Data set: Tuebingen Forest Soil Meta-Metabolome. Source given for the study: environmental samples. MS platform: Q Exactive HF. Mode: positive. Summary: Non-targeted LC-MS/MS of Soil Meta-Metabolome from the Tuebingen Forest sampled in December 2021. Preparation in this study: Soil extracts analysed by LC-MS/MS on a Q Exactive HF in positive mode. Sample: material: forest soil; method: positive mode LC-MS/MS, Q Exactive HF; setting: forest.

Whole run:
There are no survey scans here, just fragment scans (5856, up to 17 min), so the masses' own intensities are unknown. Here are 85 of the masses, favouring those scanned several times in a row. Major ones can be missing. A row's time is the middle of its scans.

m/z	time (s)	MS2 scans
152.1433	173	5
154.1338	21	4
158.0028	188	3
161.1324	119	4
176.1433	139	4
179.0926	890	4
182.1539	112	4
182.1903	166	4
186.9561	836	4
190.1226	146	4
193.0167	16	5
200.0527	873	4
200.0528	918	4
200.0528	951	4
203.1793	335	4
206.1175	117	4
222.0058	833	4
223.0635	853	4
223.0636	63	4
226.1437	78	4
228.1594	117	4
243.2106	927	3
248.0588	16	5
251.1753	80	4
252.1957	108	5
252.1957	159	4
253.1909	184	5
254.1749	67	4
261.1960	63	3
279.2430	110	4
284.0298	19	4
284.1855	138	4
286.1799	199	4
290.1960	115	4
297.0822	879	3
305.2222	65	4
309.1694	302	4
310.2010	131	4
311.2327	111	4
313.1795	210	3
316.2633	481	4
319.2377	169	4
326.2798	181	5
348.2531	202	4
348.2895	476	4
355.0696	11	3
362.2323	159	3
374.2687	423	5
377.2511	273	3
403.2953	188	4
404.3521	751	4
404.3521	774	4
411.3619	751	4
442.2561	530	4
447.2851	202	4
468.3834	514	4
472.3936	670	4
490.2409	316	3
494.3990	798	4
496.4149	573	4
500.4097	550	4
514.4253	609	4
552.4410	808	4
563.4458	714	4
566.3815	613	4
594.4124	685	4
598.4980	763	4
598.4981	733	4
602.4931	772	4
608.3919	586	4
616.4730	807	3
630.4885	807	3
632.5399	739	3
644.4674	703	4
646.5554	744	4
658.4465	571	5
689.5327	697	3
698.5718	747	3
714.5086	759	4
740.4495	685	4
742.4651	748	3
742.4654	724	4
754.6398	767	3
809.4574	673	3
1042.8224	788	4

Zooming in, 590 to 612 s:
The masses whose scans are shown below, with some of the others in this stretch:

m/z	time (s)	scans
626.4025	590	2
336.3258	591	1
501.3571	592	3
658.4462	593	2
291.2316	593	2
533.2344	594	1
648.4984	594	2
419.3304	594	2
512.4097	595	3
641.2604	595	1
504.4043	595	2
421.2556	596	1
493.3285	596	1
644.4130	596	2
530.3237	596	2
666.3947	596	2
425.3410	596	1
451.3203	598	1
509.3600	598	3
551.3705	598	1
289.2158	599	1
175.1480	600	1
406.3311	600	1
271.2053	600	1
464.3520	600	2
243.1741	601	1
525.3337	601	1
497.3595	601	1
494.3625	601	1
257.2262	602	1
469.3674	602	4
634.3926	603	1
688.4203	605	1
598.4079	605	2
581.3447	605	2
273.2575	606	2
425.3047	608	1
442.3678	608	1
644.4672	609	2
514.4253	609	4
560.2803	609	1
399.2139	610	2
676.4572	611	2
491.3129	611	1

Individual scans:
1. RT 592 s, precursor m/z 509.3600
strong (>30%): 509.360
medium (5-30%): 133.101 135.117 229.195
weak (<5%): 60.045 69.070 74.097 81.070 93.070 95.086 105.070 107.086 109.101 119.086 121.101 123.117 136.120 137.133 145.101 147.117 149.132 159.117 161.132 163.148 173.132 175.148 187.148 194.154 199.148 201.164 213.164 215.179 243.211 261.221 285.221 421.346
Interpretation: Ion C31H50NaO4+, likely [M+Na]+ of C31H50O4; structure open. Another ion of the same compound would help confirm this. Confidence 0.74.
Assigned peaks: m/z 69.070 C5H9+ | m/z 81.070 C6H9+ | m/z 93.070 C7H9+ | m/z 95.086 C7H11+ | m/z 105.070 C8H9+ | m/z 107.086 C8H11+ | m/z 109.101 C8H13+ | m/z 119.086 C9H11+ | m/z 137.133 C10H17+ | m/z 163.148 C12H19+ | m/z 175.148 C13H19+ | m/z 187.148 C14H19+ | m/z 199.148 C15H19+ | m/z 201.164 C15H21+ | m/z 213.164 C16H21+ | m/z 215.179 C16H23+ | m/z 229.195 C17H25+ | m/z 243.211 C18H27+ | m/z 261.221 C18H29O+ | m/z 285.221 C20H29O+ | m/z 421.346 C30H45O+ | m/z 509.360 precursor

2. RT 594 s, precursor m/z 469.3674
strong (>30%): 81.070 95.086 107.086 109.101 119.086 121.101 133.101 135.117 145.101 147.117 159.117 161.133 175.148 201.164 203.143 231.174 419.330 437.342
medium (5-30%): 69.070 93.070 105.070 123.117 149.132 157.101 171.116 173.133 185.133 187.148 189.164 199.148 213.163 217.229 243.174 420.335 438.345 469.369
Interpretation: Ion formula C31H49O3+; adduct and structure open. Confidence 1.00.
Assigned peaks: m/z 69.070 C5H9+ | m/z 81.070 C6H9+ | m/z 93.070 C7H9+ | m/z 95.086 C7H11+ | m/z 105.070 C8H9+ | m/z 107.086 C8H11+ | m/z 109.101 C8H13+ | m/z 119.086 C9H11+ | m/z 175.148 C13H19+ | m/z 187.148 C14H19+ | m/z 189.164 C14H21+ | m/z 199.148 C15H19+ | m/z 201.164 C15H21+ | m/z 203.143 C14H19O+ | m/z 213.163 C16H21+ | m/z 231.174 C16H23O+ | m/z 243.174 C17H23O+ | m/z 437.342 C30H45O2+ loss of CH4O | m/z 469.369 precursor

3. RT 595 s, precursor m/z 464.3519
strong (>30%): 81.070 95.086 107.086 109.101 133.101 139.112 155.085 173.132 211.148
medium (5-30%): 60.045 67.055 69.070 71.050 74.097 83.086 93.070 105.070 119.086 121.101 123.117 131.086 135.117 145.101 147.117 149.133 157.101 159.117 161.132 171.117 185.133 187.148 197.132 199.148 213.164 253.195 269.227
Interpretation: Candidate ion formulas, none certain: C31H46NO2+ 0.87. If C31H46NO2+: assigned product ions: 269.227 C20H29+, 253.195 C19H25+, 213.164 C16H21+, 211.148 C16H19+, 199.148 C15H19+, 197.132 C15H17+, 187.148 C14H19+, 155.085 C12H11+, 139.112 C9H15O+, 119.086 C9H11+, 109.101 C8H13+, 107.086 C8H11+, 105.070 C8H9+, 95.086 C7H11+, 93.070 C7H9+, 83.086 C6H11+, 81.070 C6H9+, 74.097 C4H12N+, 71.050 C4H7O+, 69.070 C5H9+, 67.055 C5H7+, 60.045 C2H6NO+.

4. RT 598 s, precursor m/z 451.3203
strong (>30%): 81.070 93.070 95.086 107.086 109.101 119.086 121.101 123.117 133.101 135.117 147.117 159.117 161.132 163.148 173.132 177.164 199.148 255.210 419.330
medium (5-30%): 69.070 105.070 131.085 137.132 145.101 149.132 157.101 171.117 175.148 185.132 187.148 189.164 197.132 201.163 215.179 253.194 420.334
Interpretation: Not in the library, but it fragments like Betulonic acid (C=C(C)C1CCC2(C(=O)O)CCC3(C)C(CCC4C5(C)CCC(=O)C(C)(C)C5CCC43C)C12) offset by -4.0313 = -H4. 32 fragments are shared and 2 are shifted. Likely C30H42O3, observed as [M+H]+. Reads as four fewer hydrogens (two more double bonds or rings). The formula is firmer than the structure.
Assigned peaks: m/z 81.070 C6H9+ | m/z 93.070 C7H9+ | m/z 95.086 C7H11+ | m/z 105.070 C8H9+ | m/z 107.086 C8H11+ | m/z 109.101 C8H13+ | m/z 119.086 C9H11+ | m/z 137.132 C10H17+ | m/z 163.148 C12H19+ | m/z 175.148 C13H19+ | m/z 177.164 C13H21+ | m/z 187.148 C14H19+ | m/z 189.164 C14H21+ | m/z 197.132 C15H17+ | m/z 199.148 C15H19+ | m/z 201.163 C15H21+ | m/z 215.179 C16H23+

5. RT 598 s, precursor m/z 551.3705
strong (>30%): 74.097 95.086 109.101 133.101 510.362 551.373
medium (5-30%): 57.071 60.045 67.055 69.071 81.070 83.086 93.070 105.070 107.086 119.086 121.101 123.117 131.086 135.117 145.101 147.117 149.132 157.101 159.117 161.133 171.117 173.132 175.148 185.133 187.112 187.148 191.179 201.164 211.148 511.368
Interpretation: Best ion formula, uncertain: C33H52NaO5+. Another ion of the same compound would help confirm this. Confidence 0.87.
Assigned peaks: m/z 57.071 C4H9+ | m/z 67.055 C5H7+ | m/z 69.071 C5H9+ | m/z 81.070 C6H9+ | m/z 83.086 C6H11+ | m/z 93.070 C7H9+ | m/z 95.086 C7H11+ | m/z 105.070 C8H9+ | m/z 107.086 C8H11+ | m/z 109.101 C8H13+ | m/z 119.086 C9H11+ | m/z 175.148 C13H19+ | m/z 187.112 C13H15O+ | m/z 187.148 C14H19+ | m/z 191.179 C14H23+ | m/z 201.164 C15H21+ | m/z 211.148 C16H19+ | m/z 551.373 precursor

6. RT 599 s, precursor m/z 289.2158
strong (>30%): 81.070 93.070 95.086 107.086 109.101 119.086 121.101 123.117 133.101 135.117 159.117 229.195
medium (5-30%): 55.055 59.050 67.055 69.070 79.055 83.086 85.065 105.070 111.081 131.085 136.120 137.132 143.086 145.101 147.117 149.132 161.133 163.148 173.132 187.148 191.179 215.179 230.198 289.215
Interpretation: Ion formula C19H29O2+; adduct and structure open. Confidence 1.00.
Assigned peaks: m/z 55.055 C4H7+ | m/z 59.050 C3H7O+ | m/z 67.055 C5H7+ | m/z 69.070 C5H9+ | m/z 79.055 C6H7+ | m/z 81.070 C6H9+ | m/z 83.086 C6H11+ | m/z 85.065 C5H9O+ | m/z 93.070 C7H9+ | m/z 95.086 C7H11+ | m/z 105.070 C8H9+ | m/z 107.086 C8H11+ | m/z 109.101 C8H13+ | m/z 111.081 C7H11O+ | m/z 119.086 C9H11+ | m/z 137.132 C10H17+ | m/z 143.086 C11H11+ | m/z 163.148 C12H19+ | m/z 187.148 C14H19+ | m/z 191.179 C14H23+ loss of C5H6O2 | m/z 215.179 C16H23+ loss of C3H6O2 | m/z 229.195 C17H25+ loss of C2H4O2 | m/z 289.215 precursor

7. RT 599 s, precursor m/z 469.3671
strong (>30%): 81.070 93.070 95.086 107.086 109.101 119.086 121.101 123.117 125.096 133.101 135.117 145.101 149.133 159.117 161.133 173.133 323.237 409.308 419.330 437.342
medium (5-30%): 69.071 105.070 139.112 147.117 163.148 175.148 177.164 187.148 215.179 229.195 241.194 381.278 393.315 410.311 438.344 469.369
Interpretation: Ion formula C31H49O3+; adduct and structure open. Confidence 1.00.
Assigned peaks: m/z 69.071 C5H9+ | m/z 81.070 C6H9+ | m/z 93.070 C7H9+ | m/z 95.086 C7H11+ | m/z 105.070 C8H9+ | m/z 107.086 C8H11+ | m/z 109.101 C8H13+ | m/z 119.086 C9H11+ | m/z 125.096 C8H13O+ | m/z 139.112 C9H15O+ | m/z 163.148 C12H19+ | m/z 175.148 C13H19+ | m/z 177.164 C13H21+ | m/z 187.148 C14H19+ | m/z 215.179 C16H23+ | m/z 229.195 C17H25+ | m/z 241.194 C18H25+ | m/z 323.237 C23H31O+ | m/z 381.278 C26H37O2+ loss of C5H12O | m/z 393.315 C28H41O+ loss of C3H8O2 | m/z 437.342 C30H45O2+ loss of CH4O | m/z 469.369 precursor

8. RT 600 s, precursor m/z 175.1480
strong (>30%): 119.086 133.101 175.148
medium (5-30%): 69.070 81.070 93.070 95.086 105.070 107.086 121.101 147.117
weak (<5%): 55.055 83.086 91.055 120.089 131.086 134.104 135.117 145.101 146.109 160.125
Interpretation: Ion formula C13H19+; adduct and structure open. Confidence 1.00.
Assigned peaks: m/z 55.055 C4H7+ | m/z 69.070 C5H9+ | m/z 81.070 C6H9+ loss of C7H10 | m/z 83.086 C6H11+ loss of C7H8 | m/z 91.055 C7H7+ loss of C6H12 | m/z 93.070 C7H9+ loss of C6H10 | m/z 95.086 C7H11+ loss of C6H8 | m/z 105.070 C8H9+ loss of C5H10 | m/z 107.086 C8H11+ loss of C5H8 | m/z 119.086 C9H11+ loss of C4H8 | m/z 175.148 precursor
Possible structures for C13H20O [M+H-H2O]+ (probability): 2,5,5-trimethyl-1,3,6,7-tetrahydronaphthalen-2-ol, CC1(O)CC=C2C(=CCCC2(C)C)C1 12% | CC1=CC2=CC(O)CC(C)(C)C2CC1 (in silico) 3% | none of these 85%

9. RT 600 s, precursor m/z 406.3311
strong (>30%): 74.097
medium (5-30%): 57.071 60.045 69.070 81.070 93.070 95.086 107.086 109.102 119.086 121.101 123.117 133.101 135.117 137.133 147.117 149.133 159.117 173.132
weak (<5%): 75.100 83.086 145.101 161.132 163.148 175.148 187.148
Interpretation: Ion formula C25H44NO3+; adduct and structure open. Confidence 0.99.
Assigned peaks: m/z 57.071 C4H9+ | m/z 69.070 C5H9+ | m/z 81.070 C6H9+ | m/z 83.086 C6H11+ | m/z 93.070 C7H9+ | m/z 95.086 C7H11+ | m/z 107.086 C8H11+ | m/z 109.102 C8H13+ | m/z 119.086 C9H11+ | m/z 137.133 C10H17+ | m/z 163.148 C12H19+ | m/z 175.148 C13H19+ | m/z 187.148 C14H19+

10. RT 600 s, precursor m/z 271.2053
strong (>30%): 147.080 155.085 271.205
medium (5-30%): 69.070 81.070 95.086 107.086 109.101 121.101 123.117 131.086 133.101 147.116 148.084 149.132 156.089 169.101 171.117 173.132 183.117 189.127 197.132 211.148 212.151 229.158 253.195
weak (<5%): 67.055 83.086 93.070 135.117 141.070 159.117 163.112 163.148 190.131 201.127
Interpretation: Ion formula C19H27O+; adduct and structure open. Confidence 1.00. Class: Prenol lipids. May be an in-source fragment.
Assigned peaks: m/z 67.055 C5H7+ | m/z 69.070 C5H9+ | m/z 81.070 C6H9+ | m/z 83.086 C6H11+ | m/z 93.070 C7H9+ | m/z 95.086 C7H11+ | m/z 107.086 C8H11+ | m/z 109.101 C8H13+ | m/z 141.070 C11H9+ | m/z 147.080 C10H11O+ | m/z 155.085 C12H11+ | m/z 163.112 C11H15O+ | m/z 163.148 C12H19+ | m/z 169.101 C13H13+ | m/z 183.117 C14H15+ loss of C5H12O | m/z 189.127 C13H17O+ loss of C6H10 | m/z 197.132 C15H17+ loss of C4H10O | m/z 201.127 C14H17O+ loss of C5H10 | m/z 211.148 C16H19+ loss of C3H8O | m/z 229.158 C16H21O+ loss of C3H6 | m/z 253.195 C19H25+ loss of H2O | m/z 271.205 precursor

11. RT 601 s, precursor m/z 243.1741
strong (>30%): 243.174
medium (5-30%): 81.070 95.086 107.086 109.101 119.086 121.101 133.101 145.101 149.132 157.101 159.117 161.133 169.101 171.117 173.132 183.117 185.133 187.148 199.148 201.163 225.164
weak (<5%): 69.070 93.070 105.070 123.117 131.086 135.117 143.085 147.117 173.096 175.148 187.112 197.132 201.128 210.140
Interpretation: Ion formula C17H23O+; adduct and structure open. Confidence 1.00.
Assigned peaks: m/z 69.070 C5H9+ | m/z 81.070 C6H9+ | m/z 93.070 C7H9+ | m/z 95.086 C7H11+ | m/z 105.070 C8H9+ | m/z 107.086 C8H11+ | m/z 109.101 C8H13+ | m/z 119.086 C9H11+ | m/z 143.085 C11H11+ | m/z 169.101 C13H13+ loss of C4H10O | m/z 173.096 C12H13O+ loss of C5H10 | m/z 175.148 C13H19+ loss of C4H4O | m/z 183.117 C14H15+ loss of C3H8O | m/z 187.112 C13H15O+ loss of C4H8 | m/z 187.148 C14H19+ loss of C3H4O | m/z 197.132 C15H17+ loss of C2H6O | m/z 199.148 C15H19+ loss of C2H4O | m/z 201.128 C14H17O+ loss of C3H6 | m/z 201.163 C15H21+ loss of C2H2O | m/z 210.140 C16H18+• | m/z 225.164 C17H21+ loss of H2O | m/z 243.174 precursor

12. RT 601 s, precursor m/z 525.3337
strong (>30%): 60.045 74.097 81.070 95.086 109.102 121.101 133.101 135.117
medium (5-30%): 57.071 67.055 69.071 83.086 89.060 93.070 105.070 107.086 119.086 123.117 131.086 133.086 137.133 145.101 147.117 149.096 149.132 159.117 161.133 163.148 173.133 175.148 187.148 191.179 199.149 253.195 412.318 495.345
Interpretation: Elutes with scan 1, and the two masses fit one molecule, C31H50O4, as [M+Na]+ there and [M+K]+ here. So this ion is probably C31H50KO4+.
Assigned peaks: m/z 57.071 C4H9+ | m/z 67.055 C5H7+ | m/z 69.071 C5H9+ | m/z 81.070 C6H9+ | m/z 83.086 C6H11+ | m/z 93.070 C7H9+ | m/z 95.086 C7H11+ | m/z 105.070 C8H9+ | m/z 107.086 C8H11+ | m/z 109.102 C8H13+ | m/z 119.086 C9H11+ | m/z 137.133 C10H17+ | m/z 149.096 C10H13O+ | m/z 163.148 C12H19+ | m/z 175.148 C13H19+ | m/z 187.148 C14H19+ | m/z 191.179 C14H23+ | m/z 199.149 C15H19+ | m/z 253.195 C19H25+

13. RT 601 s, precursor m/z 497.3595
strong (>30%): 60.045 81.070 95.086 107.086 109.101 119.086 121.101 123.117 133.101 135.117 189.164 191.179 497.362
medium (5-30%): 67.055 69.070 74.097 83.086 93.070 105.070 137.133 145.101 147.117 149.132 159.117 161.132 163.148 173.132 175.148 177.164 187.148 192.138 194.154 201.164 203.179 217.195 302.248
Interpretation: Best ion formula, uncertain: C27H49N2O6+. Another ion of the same compound would help confirm this. Confidence 0.51.
Assigned peaks: m/z 60.045 C2H6NO+ | m/z 67.055 C5H7+ | m/z 69.070 C5H9+ | m/z 74.097 C4H12N+ | m/z 81.070 C6H9+ | m/z 83.086 C6H11+ | m/z 93.070 C7H9+ | m/z 95.086 C7H11+ | m/z 105.070 C8H9+ | m/z 107.086 C8H11+ | m/z 109.101 C8H13+ | m/z 119.086 C9H11+ | m/z 137.133 C10H17+ | m/z 163.148 C12H19+ | m/z 175.148 C13H19+ | m/z 177.164 C13H21+ | m/z 187.148 C14H19+ | m/z 189.164 C14H21+ | m/z 191.179 C14H23+ | m/z 192.138 C12H18NO+ | m/z 194.154 C12H20NO+ | m/z 201.164 C15H21+ | m/z 203.179 C15H23+ | m/z 217.195 C16H25+ | m/z 302.248 C20H32NO+ | m/z 497.362 precursor

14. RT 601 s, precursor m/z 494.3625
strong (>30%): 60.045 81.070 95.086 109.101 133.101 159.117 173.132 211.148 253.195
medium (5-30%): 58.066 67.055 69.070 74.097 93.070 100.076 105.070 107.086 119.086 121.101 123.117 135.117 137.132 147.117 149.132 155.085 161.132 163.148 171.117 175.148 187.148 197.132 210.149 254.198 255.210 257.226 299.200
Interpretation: Ion formula C32H48NO3+; adduct and structure open. Another ion of the same compound would help confirm this. Confidence 0.92.
Assigned peaks: m/z 58.066 C3H8N+ | m/z 60.045 C2H6NO+ | m/z 67.055 C5H7+ | m/z 69.070 C5H9+ | m/z 74.097 C4H12N+ | m/z 81.070 C6H9+ | m/z 93.070 C7H9+ | m/z 95.086 C7H11+ | m/z 100.076 C5H10NO+ | m/z 105.070 C8H9+ | m/z 107.086 C8H11+ | m/z 109.101 C8H13+ | m/z 119.086 C9H11+ | m/z 137.132 C10H17+ | m/z 155.085 C12H11+ | m/z 163.148 C12H19+ | m/z 175.148 C13H19+ | m/z 187.148 C14H19+ | m/z 197.132 C15H17+ | m/z 210.149 C12H20NO2+ | m/z 211.148 C16H19+ | m/z 253.195 C19H25+ | m/z 255.210 C19H27+ | m/z 257.226 C19H29+ | m/z 299.200 C20H27O2+

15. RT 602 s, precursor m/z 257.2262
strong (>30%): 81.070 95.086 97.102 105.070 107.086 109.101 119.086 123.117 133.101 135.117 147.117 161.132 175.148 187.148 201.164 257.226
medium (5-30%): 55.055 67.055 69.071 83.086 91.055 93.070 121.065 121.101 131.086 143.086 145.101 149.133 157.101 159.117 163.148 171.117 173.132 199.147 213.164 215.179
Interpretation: Ion formula C19H29+; adduct and structure open. Confidence 1.00.
Assigned peaks: m/z 55.055 C4H7+ | m/z 67.055 C5H7+ | m/z 69.071 C5H9+ | m/z 81.070 C6H9+ | m/z 83.086 C6H11+ | m/z 91.055 C7H7+ | m/z 93.070 C7H9+ | m/z 95.086 C7H11+ | m/z 97.102 C7H13+ | m/z 105.070 C8H9+ | m/z 107.086 C8H11+ | m/z 109.101 C8H13+ | m/z 119.086 C9H11+ | m/z 143.086 C11H11+ | m/z 163.148 C12H19+ loss of C7H10 | m/z 175.148 C13H19+ loss of C6H10 | m/z 187.148 C14H19+ loss of C5H10 | m/z 199.147 C15H19+ loss of C4H10 | m/z 201.164 C15H21+ loss of C4H8 | m/z 213.164 C16H21+ loss of C3H8 | m/z 215.179 C16H23+ loss of C3H6 | m/z 257.226 precursor

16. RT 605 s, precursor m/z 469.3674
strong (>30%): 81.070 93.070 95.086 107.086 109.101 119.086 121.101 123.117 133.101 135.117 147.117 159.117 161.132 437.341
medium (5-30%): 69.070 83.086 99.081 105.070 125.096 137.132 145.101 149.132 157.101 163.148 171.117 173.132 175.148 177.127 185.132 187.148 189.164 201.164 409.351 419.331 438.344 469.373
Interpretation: Ion formula C31H49O3+; adduct and structure open. Confidence 1.00.
Assigned peaks: m/z 69.070 C5H9+ | m/z 81.070 C6H9+ | m/z 83.086 C6H11+ | m/z 93.070 C7H9+ | m/z 95.086 C7H11+ | m/z 99.081 C6H11O+ | m/z 105.070 C8H9+ | m/z 107.086 C8H11+ | m/z 109.101 C8H13+ | m/z 119.086 C9H11+ | m/z 125.096 C8H13O+ | m/z 137.132 C10H17+ | m/z 163.148 C12H19+ | m/z 175.148 C13H19+ | m/z 177.127 C12H17O+ | m/z 187.148 C14H19+ | m/z 189.164 C14H21+ | m/z 201.164 C15H21+ | m/z 419.331 C30H43O+ | m/z 437.341 C30H45O2+ loss of CH4O | m/z 469.373 precursor

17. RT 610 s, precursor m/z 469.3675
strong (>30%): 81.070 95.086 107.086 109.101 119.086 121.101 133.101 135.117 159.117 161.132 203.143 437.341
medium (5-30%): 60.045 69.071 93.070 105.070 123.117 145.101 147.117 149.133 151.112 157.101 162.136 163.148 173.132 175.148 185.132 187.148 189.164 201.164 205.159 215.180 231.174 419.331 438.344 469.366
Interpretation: Ion formula C31H49O3+; adduct and structure open. Confidence 1.00.
Assigned peaks: m/z 69.071 C5H9+ | m/z 81.070 C6H9+ | m/z 93.070 C7H9+ | m/z 95.086 C7H11+ | m/z 105.070 C8H9+ | m/z 107.086 C8H11+ | m/z 109.101 C8H13+ | m/z 119.086 C9H11+ | m/z 151.112 C10H15O+ | m/z 163.148 C12H19+ | m/z 175.148 C13H19+ | m/z 187.148 C14H19+ | m/z 189.164 C14H21+ | m/z 201.164 C15H21+ | m/z 203.143 C14H19O+ | m/z 205.159 C14H21O+ | m/z 215.180 C16H23+ | m/z 231.174 C16H23O+ | m/z 419.331 C30H43O+ | m/z 437.341 C30H45O2+ loss of CH4O | m/z 469.366 precursor

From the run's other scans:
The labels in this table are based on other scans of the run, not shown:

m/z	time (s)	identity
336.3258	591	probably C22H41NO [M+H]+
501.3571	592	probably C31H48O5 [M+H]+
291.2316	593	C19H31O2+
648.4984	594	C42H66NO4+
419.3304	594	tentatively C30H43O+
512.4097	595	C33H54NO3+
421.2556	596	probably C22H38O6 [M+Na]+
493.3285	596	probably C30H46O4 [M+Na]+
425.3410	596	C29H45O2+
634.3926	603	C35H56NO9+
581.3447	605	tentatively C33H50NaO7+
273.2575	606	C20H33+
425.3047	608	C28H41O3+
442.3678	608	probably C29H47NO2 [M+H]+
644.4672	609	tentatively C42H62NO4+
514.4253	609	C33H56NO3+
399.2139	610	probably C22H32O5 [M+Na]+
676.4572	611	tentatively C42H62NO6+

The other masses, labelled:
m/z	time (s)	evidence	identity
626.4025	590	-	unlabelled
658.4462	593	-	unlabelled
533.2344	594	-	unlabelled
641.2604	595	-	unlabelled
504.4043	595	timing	probably [M+NH4]+ of the molecule that gives 509.3600 (C31H50O4)
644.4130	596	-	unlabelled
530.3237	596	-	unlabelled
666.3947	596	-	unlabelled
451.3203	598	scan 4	probably C30H42O3 [M+H]+
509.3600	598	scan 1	probably C31H50O4 [M+Na]+
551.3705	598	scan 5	tentatively C33H52NaO5+
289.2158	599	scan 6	C19H29O2+
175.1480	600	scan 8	C13H19+
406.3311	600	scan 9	C25H44NO3+
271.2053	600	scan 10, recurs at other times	C19H27O+ (perhaps background, or a peak's tail)
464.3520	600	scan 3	unlabelled
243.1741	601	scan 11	C17H23O+
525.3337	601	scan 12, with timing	probably [M+K]+ of the molecule that gives 509.3600 (C31H50O4)
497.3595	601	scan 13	tentatively C27H49N2O6+
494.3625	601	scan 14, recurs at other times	probably C32H48NO3+ (perhaps background, or a peak's tail)
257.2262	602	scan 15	C19H29+
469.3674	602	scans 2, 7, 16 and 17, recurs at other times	C31H49O3+ (perhaps background, or a peak's tail)
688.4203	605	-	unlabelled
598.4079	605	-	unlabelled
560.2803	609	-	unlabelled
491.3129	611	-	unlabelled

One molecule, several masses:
- At 598 s, 3 masses probably come from one molecule, C31H50O4: 509.3600 [M+Na]+, 504.4043 [M+NH4]+ and 525.3337 [M+K]+.